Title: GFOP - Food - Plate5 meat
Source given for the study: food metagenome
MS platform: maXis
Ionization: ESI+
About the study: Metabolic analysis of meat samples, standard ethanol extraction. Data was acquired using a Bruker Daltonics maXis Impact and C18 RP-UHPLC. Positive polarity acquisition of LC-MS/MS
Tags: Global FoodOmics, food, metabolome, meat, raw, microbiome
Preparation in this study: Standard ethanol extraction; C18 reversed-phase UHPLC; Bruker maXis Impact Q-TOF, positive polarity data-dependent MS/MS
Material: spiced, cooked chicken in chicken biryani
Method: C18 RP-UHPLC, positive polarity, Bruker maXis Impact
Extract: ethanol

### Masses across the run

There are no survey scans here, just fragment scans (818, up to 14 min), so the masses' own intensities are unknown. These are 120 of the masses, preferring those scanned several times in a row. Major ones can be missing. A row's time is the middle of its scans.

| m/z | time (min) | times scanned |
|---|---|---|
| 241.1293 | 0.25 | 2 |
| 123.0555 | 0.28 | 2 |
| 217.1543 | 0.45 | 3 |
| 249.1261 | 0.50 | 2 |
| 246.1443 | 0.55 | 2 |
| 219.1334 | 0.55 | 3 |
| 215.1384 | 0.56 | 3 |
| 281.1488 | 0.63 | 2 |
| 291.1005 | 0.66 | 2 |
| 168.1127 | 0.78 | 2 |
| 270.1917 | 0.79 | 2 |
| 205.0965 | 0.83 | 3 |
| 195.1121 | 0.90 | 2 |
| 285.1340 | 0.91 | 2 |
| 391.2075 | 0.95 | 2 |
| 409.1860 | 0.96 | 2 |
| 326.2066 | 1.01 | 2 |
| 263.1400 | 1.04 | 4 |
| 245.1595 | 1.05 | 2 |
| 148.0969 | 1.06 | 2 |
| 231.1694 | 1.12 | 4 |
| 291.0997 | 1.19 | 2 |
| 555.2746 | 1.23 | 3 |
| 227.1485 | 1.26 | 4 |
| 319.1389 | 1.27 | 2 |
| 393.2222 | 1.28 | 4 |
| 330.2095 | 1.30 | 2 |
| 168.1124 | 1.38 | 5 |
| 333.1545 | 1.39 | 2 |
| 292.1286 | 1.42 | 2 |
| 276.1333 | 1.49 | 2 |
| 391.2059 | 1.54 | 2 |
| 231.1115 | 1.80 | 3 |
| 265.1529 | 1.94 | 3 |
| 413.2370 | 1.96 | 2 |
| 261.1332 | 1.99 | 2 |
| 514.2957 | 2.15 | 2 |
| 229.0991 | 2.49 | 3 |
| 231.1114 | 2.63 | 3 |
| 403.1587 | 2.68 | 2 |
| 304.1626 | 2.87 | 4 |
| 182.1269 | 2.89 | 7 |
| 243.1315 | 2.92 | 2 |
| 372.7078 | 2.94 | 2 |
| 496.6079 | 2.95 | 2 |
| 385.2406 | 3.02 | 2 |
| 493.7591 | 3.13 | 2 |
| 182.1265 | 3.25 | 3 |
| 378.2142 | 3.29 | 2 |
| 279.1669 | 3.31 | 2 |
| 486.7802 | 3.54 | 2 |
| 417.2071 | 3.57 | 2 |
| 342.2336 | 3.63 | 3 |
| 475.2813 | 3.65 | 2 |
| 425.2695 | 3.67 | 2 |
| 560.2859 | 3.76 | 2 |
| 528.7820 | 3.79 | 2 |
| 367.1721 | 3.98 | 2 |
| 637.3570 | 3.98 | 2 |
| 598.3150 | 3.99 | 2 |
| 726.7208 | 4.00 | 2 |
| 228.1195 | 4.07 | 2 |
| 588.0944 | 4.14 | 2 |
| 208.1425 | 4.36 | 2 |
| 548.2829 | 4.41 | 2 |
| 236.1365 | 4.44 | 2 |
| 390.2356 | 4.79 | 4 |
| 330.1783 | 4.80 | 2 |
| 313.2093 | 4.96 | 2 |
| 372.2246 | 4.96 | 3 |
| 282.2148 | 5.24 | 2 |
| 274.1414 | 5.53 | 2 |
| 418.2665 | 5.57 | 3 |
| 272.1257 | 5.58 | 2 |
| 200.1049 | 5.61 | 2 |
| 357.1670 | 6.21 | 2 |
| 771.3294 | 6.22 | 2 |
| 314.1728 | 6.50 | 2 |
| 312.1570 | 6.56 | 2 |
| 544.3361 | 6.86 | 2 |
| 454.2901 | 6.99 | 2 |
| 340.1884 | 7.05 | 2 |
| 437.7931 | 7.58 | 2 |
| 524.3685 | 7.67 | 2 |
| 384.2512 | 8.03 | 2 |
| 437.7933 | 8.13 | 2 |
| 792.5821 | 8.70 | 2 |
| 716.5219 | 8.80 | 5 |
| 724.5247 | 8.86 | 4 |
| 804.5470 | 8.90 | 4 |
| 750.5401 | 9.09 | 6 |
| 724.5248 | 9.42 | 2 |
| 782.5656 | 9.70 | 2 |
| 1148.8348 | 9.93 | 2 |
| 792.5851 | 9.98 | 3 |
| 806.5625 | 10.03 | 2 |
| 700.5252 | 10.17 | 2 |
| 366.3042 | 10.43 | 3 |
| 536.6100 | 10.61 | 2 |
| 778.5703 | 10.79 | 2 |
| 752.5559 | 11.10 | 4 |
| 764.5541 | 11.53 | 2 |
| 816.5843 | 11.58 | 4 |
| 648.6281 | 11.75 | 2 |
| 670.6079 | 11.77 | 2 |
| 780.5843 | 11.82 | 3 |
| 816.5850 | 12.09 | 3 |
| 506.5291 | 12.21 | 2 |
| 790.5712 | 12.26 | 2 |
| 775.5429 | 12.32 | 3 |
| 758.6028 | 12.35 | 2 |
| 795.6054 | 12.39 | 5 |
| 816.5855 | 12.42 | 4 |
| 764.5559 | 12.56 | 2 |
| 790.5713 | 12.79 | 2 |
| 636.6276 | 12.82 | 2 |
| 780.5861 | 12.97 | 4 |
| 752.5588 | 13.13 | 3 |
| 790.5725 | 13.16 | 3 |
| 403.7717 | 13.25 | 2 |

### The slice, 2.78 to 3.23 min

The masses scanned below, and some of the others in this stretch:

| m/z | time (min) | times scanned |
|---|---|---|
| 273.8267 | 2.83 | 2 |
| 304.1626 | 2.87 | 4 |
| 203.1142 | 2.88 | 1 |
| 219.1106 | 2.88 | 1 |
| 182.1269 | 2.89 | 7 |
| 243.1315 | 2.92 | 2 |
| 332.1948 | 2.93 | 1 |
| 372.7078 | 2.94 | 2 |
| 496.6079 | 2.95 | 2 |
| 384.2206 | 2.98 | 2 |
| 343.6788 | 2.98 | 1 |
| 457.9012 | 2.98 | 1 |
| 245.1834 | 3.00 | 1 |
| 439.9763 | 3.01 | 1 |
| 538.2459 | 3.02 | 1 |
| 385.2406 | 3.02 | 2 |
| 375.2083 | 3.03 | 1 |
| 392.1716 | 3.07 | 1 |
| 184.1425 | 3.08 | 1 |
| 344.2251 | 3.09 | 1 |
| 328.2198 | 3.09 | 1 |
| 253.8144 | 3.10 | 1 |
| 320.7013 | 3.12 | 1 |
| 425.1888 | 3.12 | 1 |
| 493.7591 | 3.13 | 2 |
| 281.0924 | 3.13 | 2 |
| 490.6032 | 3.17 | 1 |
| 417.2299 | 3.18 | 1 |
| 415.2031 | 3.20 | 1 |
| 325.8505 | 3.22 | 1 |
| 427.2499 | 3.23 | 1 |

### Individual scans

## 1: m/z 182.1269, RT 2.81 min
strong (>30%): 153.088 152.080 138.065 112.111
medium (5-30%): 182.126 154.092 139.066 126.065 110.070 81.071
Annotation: Likely formula C9H15N3O ([M+H]+, ion C9H16N3O+). Confidence 0.97.
Assigned peaks:
- 110.070 C5H8N3+ (loss of C4H8O)
- 112.111 C7H14N+ (loss of C2H2N2O)
- 126.065 C5H8N3O+ (loss of C4H8)
- 138.065 C6H8N3O+ (loss of C3H8)
- 152.080 C7H10N3O+ (loss of C2H6)
- 182.126 precursor

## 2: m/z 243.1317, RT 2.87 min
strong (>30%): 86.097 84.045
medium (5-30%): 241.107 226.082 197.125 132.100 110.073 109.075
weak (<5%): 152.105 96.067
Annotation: Best ion formula, uncertain: C11H19N2O4+. Confidence 0.87. Likely class: Carboxylic acids and derivatives. This scan alone may not settle the call.
Assigned peaks:
- 84.045 C4H6NO+
- 86.097 C5H12N+
- 109.075 C6H9N2+

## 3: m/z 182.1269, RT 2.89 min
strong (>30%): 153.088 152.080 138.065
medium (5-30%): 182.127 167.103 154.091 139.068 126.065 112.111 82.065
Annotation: Likely formula C9H15N3O ([M+H]+, ion C9H16N3O+). Confidence 0.99.
Assigned peaks:
- 82.065 C5H8N+
- 112.111 C7H14N+ (loss of C2H2N2O)
- 126.065 C5H8N3O+ (loss of C4H8)
- 138.065 C6H8N3O+ (loss of C3H8)
- 152.080 C7H10N3O+ (loss of C2H6)
- 182.127 precursor

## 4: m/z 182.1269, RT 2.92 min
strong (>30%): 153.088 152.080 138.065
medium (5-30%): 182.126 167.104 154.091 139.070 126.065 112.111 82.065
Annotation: Likely formula C9H15N3O ([M+H]+, ion C9H16N3O+). Confidence 0.99.
Assigned peaks:
- 82.065 C5H8N+
- 112.111 C7H14N+ (loss of C2H2N2O)
- 126.065 C5H8N3O+ (loss of C4H8)
- 138.065 C6H8N3O+ (loss of C3H8)
- 152.080 C7H10N3O+ (loss of C2H6)
- 182.126 precursor

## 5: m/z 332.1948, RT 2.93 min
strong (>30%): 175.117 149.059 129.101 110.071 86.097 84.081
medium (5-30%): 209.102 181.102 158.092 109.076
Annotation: Best ion formula, uncertain: C18H26N3O3+. Confidence 0.55.
Assigned peaks:
- 84.081 C5H10N+
- 86.097 C5H12N+
- 109.076 C6H9N2+
- 110.071 C5H8N3+
- 129.101 C6H13N2O+
- 149.059 C9H9O2+
- 158.092 C6H12N3O2+

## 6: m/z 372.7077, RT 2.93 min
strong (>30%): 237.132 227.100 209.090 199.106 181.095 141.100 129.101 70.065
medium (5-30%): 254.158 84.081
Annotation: Small ions: 84.081 C5H10N+, 70.065 C4H8N+. Often a marker: 84.081 (lysine or pipecolate immonium), 70.065 (proline immonium); isomers are possible.

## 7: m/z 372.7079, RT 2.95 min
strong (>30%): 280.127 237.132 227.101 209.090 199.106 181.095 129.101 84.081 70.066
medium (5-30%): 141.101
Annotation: Small ions: 84.081 C5H10N+, 70.066 C4H8N+. Often a marker: 84.081 (lysine or pipecolate immonium), 70.066 (proline immonium); isomers are possible.

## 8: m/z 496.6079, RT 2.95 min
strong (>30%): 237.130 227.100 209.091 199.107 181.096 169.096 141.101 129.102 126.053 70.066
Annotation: Small ions: 70.066 C4H8N+. Often a marker: 70.066 (proline immonium); isomers are possible.

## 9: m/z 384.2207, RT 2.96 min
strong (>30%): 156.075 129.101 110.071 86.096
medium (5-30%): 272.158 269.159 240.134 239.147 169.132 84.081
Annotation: Likely formula C17H29N5O5 ([M+H]+, ion C17H30N5O5+). Confidence 0.81.
Assigned peaks:
- 84.081 C5H10N+
- 86.096 C5H12N+
- 110.071 C5H8N3+
- 156.075 C6H10N3O2+
- 240.134 C11H18N3O3+
- 269.159 C12H21N4O3+
- 272.158 C12H22N3O4+
Structure candidates for C17H29N5O5 [M+H]+, most likely first:
- CC(C)CC(NC(=O)C(N)C(C)CO)C(=O)NC(Cc1cnc[nH]1)C(=O)O (in silico), p=14%
- CCC(C)C(NC(=O)C(N)C(C)CO)C(=O)NC(Cc1cnc[nH]1)C(=O)O (in silico), p=4%
- other, p=82%

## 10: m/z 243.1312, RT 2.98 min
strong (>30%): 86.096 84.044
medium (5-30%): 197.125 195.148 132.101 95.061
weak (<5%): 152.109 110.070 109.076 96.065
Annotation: The ion is C11H19N2O4+. Confidence 0.92. Likely class: Carboxylic acids and derivatives.
Assigned peaks:
- 84.044 C4H6NO+
- 86.096 C5H12N+
- 95.061 C5H7N2+
- 109.076 C6H9N2+
- 132.101 C6H14NO2+

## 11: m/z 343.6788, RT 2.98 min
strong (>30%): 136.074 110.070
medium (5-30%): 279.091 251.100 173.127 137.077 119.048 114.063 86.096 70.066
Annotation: Small ions: 86.096 C5H12N+, 70.066 C4H8N+.

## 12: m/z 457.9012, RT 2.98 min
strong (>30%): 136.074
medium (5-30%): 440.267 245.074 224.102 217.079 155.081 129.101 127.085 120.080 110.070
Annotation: Unassigned.

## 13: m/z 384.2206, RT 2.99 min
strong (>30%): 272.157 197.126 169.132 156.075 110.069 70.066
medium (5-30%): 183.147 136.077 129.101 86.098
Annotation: Likely formula C17H29N5O5 ([M+H]+, ion C17H30N5O5+). This scan alone may not settle the call. Confidence 0.78.
Assigned peaks:
- 70.066 C4H8N+
- 110.069 C5H8N3+
- 129.101 C6H13N2O+
- 156.075 C6H10N3O2+
- 169.132 C9H17N2O+
- 183.147 C10H19N2O+
Structure candidates for C17H29N5O5 [M+H]+, most likely first:
- CC(C)CC(NC(=O)C(N)C(C)CO)C(=O)NC(Cc1cnc[nH]1)C(=O)O (in silico), p=10%
- CCC(C)C(NC(=O)C(N)C(C)CO)C(=O)NC(Cc1cnc[nH]1)C(=O)O (in silico), p=3%
- other, p=87%

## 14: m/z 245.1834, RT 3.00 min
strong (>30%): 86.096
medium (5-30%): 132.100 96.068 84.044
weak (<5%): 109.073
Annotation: [M+H]+ of C12H24N2O3; probably H-Ile-Leu-OH, CCC(C)C(N)C(=O)NC(CC(C)C)C(=O)O or a near isomer. Confidence 0.75. Likely class: Carboxylic acids and derivatives.
Assigned peaks:
- 84.044 C4H6NO+
- 86.096 C5H12N+
- 132.100 C6H14NO2+

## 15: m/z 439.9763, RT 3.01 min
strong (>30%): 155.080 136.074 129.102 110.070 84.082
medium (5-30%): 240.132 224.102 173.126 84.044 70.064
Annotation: Small ions: 84.044 C4H6NO+, 70.064 C4H8N+. Often a marker: 84.044 (glutamate or glutamine fragment), 70.064 (proline immonium); isomers are possible.

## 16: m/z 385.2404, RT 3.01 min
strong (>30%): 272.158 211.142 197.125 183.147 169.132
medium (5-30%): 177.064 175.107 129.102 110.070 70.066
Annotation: Likely formula C18H32N4O5 ([M+H]+, ion C18H33N4O5+). Confidence 0.94. Likely class: Polypeptides.
Assigned peaks:
- 70.066 C4H8N+
- 110.070 C5H8N3+
- 129.102 C6H13N2O+
- 169.132 C9H17N2O+
- 175.107 C7H15N2O3+
- 177.064 C9H9N2O2+
- 197.125 C5H17N4O4+
- 211.142 C11H19N2O2+
- 272.158 C12H22N3O4+
Structure candidates for C18H32N4O5 [M+H]+, most likely first:
- CCC(C)C(N)C(=O)N1CCCC1C(=O)NC(C(=O)NCC(=O)O)C(C)C (in silico), p=7%
- CC(C)CC(N)C(=O)N1CCCC1C(=O)NC(C(=O)NCC(=O)O)C(C)C (in silico), p=4%
- other, p=89%

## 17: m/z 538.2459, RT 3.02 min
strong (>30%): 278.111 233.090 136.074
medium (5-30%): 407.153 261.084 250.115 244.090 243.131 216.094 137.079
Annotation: Likely formula C24H35N5O9 ([M+H]+, ion C24H36N5O9+). Confidence 0.95. Likely class: Polypeptides.
Assigned peaks:
- 233.090 C12H13N2O3+
- 243.131 C6H19N4O6+
- 244.090 C9H14N3O5+
- 278.111 C13H16N3O4+
- 407.153 C18H23N4O7+
Structure candidates for C24H35N5O9 [M+H]+, most likely first:
- CC(C)CC(NC(=O)C(CCC(=O)O)NC(=O)C(CC(N)=O)NC(=O)C(N)Cc1ccc(O)cc1)C(=O)O (in silico), p=7%
- CCC(C)C(NC(=O)C(CCC(=O)O)NC(=O)C(CC(N)=O)NC(=O)C(N)Cc1ccc(O)cc1)C(=O)O (in silico), p=7%
- other, p=86%

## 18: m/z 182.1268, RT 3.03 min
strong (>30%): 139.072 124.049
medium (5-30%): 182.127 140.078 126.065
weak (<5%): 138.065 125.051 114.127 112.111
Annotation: Likely formula C9H15N3O ([M+H]+, ion C9H16N3O+). Confidence 0.98.
Assigned peaks:
- 114.127 C7H16N+ (loss of C2N2O)
- 124.049 C5H6N3O+ (loss of C4H10)
- 126.065 C5H8N3O+ (loss of C4H8)
- 138.065 C6H8N3O+ (loss of C3H8)
- 182.127 precursor

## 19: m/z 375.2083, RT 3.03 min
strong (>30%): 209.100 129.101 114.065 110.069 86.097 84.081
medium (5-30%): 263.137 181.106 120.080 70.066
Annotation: Small ions: 120.080 C8H10N+, 86.097 C5H12N+, 84.081 C5H10N+, 70.066 C4H8N+. Often a marker: 120.080 (phenylalanine immonium), 86.097 (leucine or isoleucine immonium), 84.081 (lysine or pipecolate immonium); isomers are possible.

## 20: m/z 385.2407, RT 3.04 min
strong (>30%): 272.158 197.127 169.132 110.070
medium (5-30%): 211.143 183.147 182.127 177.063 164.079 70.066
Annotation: No annotation.

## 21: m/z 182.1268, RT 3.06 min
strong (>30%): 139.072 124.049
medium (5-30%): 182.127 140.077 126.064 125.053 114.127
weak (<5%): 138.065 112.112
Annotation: Likely formula C9H15N3O ([M+H]+, ion C9H16N3O+). Confidence 0.98.
Assigned peaks:
- 112.112 C7H14N+ (loss of C2H2N2O)
- 114.127 C7H16N+ (loss of C2N2O)
- 124.049 C5H6N3O+ (loss of C4H10)
- 138.065 C6H8N3O+ (loss of C3H8)
- 182.127 precursor

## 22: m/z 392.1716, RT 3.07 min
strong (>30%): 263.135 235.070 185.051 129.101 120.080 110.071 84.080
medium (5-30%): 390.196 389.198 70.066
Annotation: Small ions: 120.080 C8H10N+, 84.080 C5H10N+, 70.066 C4H8N+. Often a marker: 120.080 (phenylalanine immonium), 84.080 (lysine or pipecolate immonium), 70.066 (proline immonium); isomers are possible.

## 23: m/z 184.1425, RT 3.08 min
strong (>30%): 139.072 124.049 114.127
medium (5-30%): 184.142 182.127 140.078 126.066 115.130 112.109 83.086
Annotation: Small ions: 114.127 C7H16N+.

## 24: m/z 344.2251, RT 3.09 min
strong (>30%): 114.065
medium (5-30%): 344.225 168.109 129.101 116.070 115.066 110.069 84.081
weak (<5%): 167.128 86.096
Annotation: Small ions: 116.070 C5H10NO2+, 84.081 C5H10N+.

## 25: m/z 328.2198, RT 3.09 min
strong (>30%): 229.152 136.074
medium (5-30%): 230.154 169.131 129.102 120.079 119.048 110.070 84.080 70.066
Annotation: Likely formula C16H29N3O4 ([M+H]+, ion C16H30N3O4+). Confidence 0.95.
Assigned peaks:
- 84.080 C5H10N+
- 110.070 C5H8N3+
- 119.048 C8H7O+
- 120.079 C8H10N+
- 129.102 C6H13N2O+
- 136.074 C8H10NO+
- 229.152 C11H21N2O3+ (loss of C5H9NO)
Structure candidates for C16H29N3O4 [M+H]+, most likely first:
- Diprotin B, CC(C)CC(NC(=O)C1CCCN1C(=O)C(N)C(C)C)C(=O)O, p=31%
- CCC(C)C(NC(=O)C1CCCN1C(=O)C(N)C(C)C)C(=O)O, p=10%
- other, p=59%

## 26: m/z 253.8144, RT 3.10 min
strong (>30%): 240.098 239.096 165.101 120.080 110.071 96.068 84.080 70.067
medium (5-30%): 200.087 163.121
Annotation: Unknown.

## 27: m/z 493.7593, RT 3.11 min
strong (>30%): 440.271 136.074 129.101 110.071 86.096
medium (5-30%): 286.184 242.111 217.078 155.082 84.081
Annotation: Small ions: 86.096 C5H12N+, 84.081 C5H10N+. Often a marker: 86.096 (leucine or isoleucine immonium), 84.081 (lysine or pipecolate immonium); isomers are possible.

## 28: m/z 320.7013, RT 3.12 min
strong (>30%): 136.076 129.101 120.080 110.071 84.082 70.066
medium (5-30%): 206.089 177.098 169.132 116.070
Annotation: Small ions: 116.070 C5H10NO2+, 84.082 C5H10N+, 70.066 C4H8N+. Often a marker: 84.082 (lysine or pipecolate immonium), 70.066 (proline immonium); isomers are possible.

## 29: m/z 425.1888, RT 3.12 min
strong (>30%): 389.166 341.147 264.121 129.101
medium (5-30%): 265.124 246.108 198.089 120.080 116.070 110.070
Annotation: Best ion formula, uncertain: C20H29N2O8+. Confidence 0.68.
Assigned peaks:
- 116.070 C5H10NO2+
- 120.080 C8H10N+
- 129.101 C6H13N2O+
- 198.089 C13H12NO+
- 264.121 C14H18NO4+
- 341.147 C19H21N2O4+
- 389.166 C20H25N2O6+ (loss of 2 H2O)
Structure candidates for C20H28N2O8 [M+H]+, most likely first:
- O=C(CNC(Cc1ccccc1)C(=O)N1CCCC1C(=O)O)C(O)C(O)C(O)CO (in silico), p=17%
- other, p=83%

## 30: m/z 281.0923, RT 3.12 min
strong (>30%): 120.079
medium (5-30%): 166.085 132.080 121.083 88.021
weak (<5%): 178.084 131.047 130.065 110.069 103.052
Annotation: [M+H]+ of C13H16N2O3S; probably 3-phenyl-2-(1,3-thiazolidine-4-carbonylamino)propanoic acid, O=C(O)C(Cc1ccccc1)NC(=O)C1CSCN1 or a near isomer. Confidence 0.70. Likely class: Carboxylic acids and derivatives.
Assigned peaks:
- 88.021 C3H6NS+
- 120.079 C8H10N+
- 130.065 C9H8N+
- 132.080 C9H10N+
- 166.085 C9H12NO2+

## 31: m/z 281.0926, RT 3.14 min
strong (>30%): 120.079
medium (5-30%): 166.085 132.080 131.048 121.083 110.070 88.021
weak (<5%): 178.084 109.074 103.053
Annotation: [M+H]+ of C13H16N2O3S; probably 3-phenyl-2-(1,3-thiazolidine-4-carbonylamino)propanoic acid, O=C(O)C(Cc1ccccc1)NC(=O)C1CSCN1 or a near isomer. Confidence 0.71. Likely class: Carboxylic acids and derivatives.
Assigned peaks:
- 88.021 C3H6NS+
- 103.053 C8H7+
- 120.079 C8H10N+
- 131.048 C9H7O+
- 132.080 C9H10N+
- 166.085 C9H12NO2+
- 178.084 C10H12NO2+

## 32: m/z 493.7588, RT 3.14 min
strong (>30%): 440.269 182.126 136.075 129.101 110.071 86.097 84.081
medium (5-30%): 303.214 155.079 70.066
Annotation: Small ions: 86.097 C5H12N+, 84.081 C5H10N+, 70.066 C4H8N+. Often a marker: 86.097 (leucine or isoleucine immonium), 84.081 (lysine or pipecolate immonium), 70.066 (proline immonium); isomers are possible.

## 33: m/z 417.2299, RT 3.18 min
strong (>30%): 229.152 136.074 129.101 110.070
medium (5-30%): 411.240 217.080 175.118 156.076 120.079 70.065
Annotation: Small ions: 70.065 C4H8N+. Often a marker: 70.065 (proline immonium); isomers are possible.

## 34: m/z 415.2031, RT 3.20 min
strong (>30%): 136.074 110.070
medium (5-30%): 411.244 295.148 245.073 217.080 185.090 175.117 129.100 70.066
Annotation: Unknown.

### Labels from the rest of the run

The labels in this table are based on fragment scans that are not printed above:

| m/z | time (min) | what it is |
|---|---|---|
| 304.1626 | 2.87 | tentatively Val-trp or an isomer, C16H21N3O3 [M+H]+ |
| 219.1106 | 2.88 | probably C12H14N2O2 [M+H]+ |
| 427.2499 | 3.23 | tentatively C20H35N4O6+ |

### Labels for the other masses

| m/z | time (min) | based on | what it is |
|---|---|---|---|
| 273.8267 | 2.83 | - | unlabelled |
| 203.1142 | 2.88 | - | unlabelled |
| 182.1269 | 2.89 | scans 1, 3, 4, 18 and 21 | probably C9H15N3O [M+H]+ |
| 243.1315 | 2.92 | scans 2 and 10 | tentatively C11H19N2O4+ |
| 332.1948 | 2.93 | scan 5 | tentatively C18H26N3O3+ |
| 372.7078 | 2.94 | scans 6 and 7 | unlabelled |
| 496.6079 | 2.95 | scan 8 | unlabelled |
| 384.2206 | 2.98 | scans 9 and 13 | probably C17H29N5O5 [M+H]+ |
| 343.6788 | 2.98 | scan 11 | unlabelled |
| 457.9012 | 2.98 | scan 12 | unlabelled |
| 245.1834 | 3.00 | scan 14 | likely H-Ile-Leu-OH or an isomer, C12H24N2O3 [M+H]+ |
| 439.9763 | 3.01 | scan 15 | unlabelled |
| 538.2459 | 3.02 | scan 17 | probably C24H35N5O9 [M+H]+ |
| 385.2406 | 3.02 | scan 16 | probably C18H32N4O5 [M+H]+ |
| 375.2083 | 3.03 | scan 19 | unlabelled |
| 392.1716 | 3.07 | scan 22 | unlabelled |
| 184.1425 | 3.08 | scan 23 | unlabelled |
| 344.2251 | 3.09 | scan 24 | unlabelled |
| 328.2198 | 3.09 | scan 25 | probably C16H29N3O4 [M+H]+ |
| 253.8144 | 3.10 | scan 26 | unlabelled |
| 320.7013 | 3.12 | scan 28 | unlabelled |
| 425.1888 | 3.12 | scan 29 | tentatively C20H29N2O8+ |
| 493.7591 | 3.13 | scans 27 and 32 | unlabelled |
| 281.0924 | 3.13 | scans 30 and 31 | likely 3-phenyl-2-(1,3-thiazolidine-4-carbonylamino)propanoic acid or an isomer, C13H16N2O3S [M+H]+ |
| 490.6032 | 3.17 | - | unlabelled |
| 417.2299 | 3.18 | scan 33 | unlabelled |
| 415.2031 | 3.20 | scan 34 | unlabelled |
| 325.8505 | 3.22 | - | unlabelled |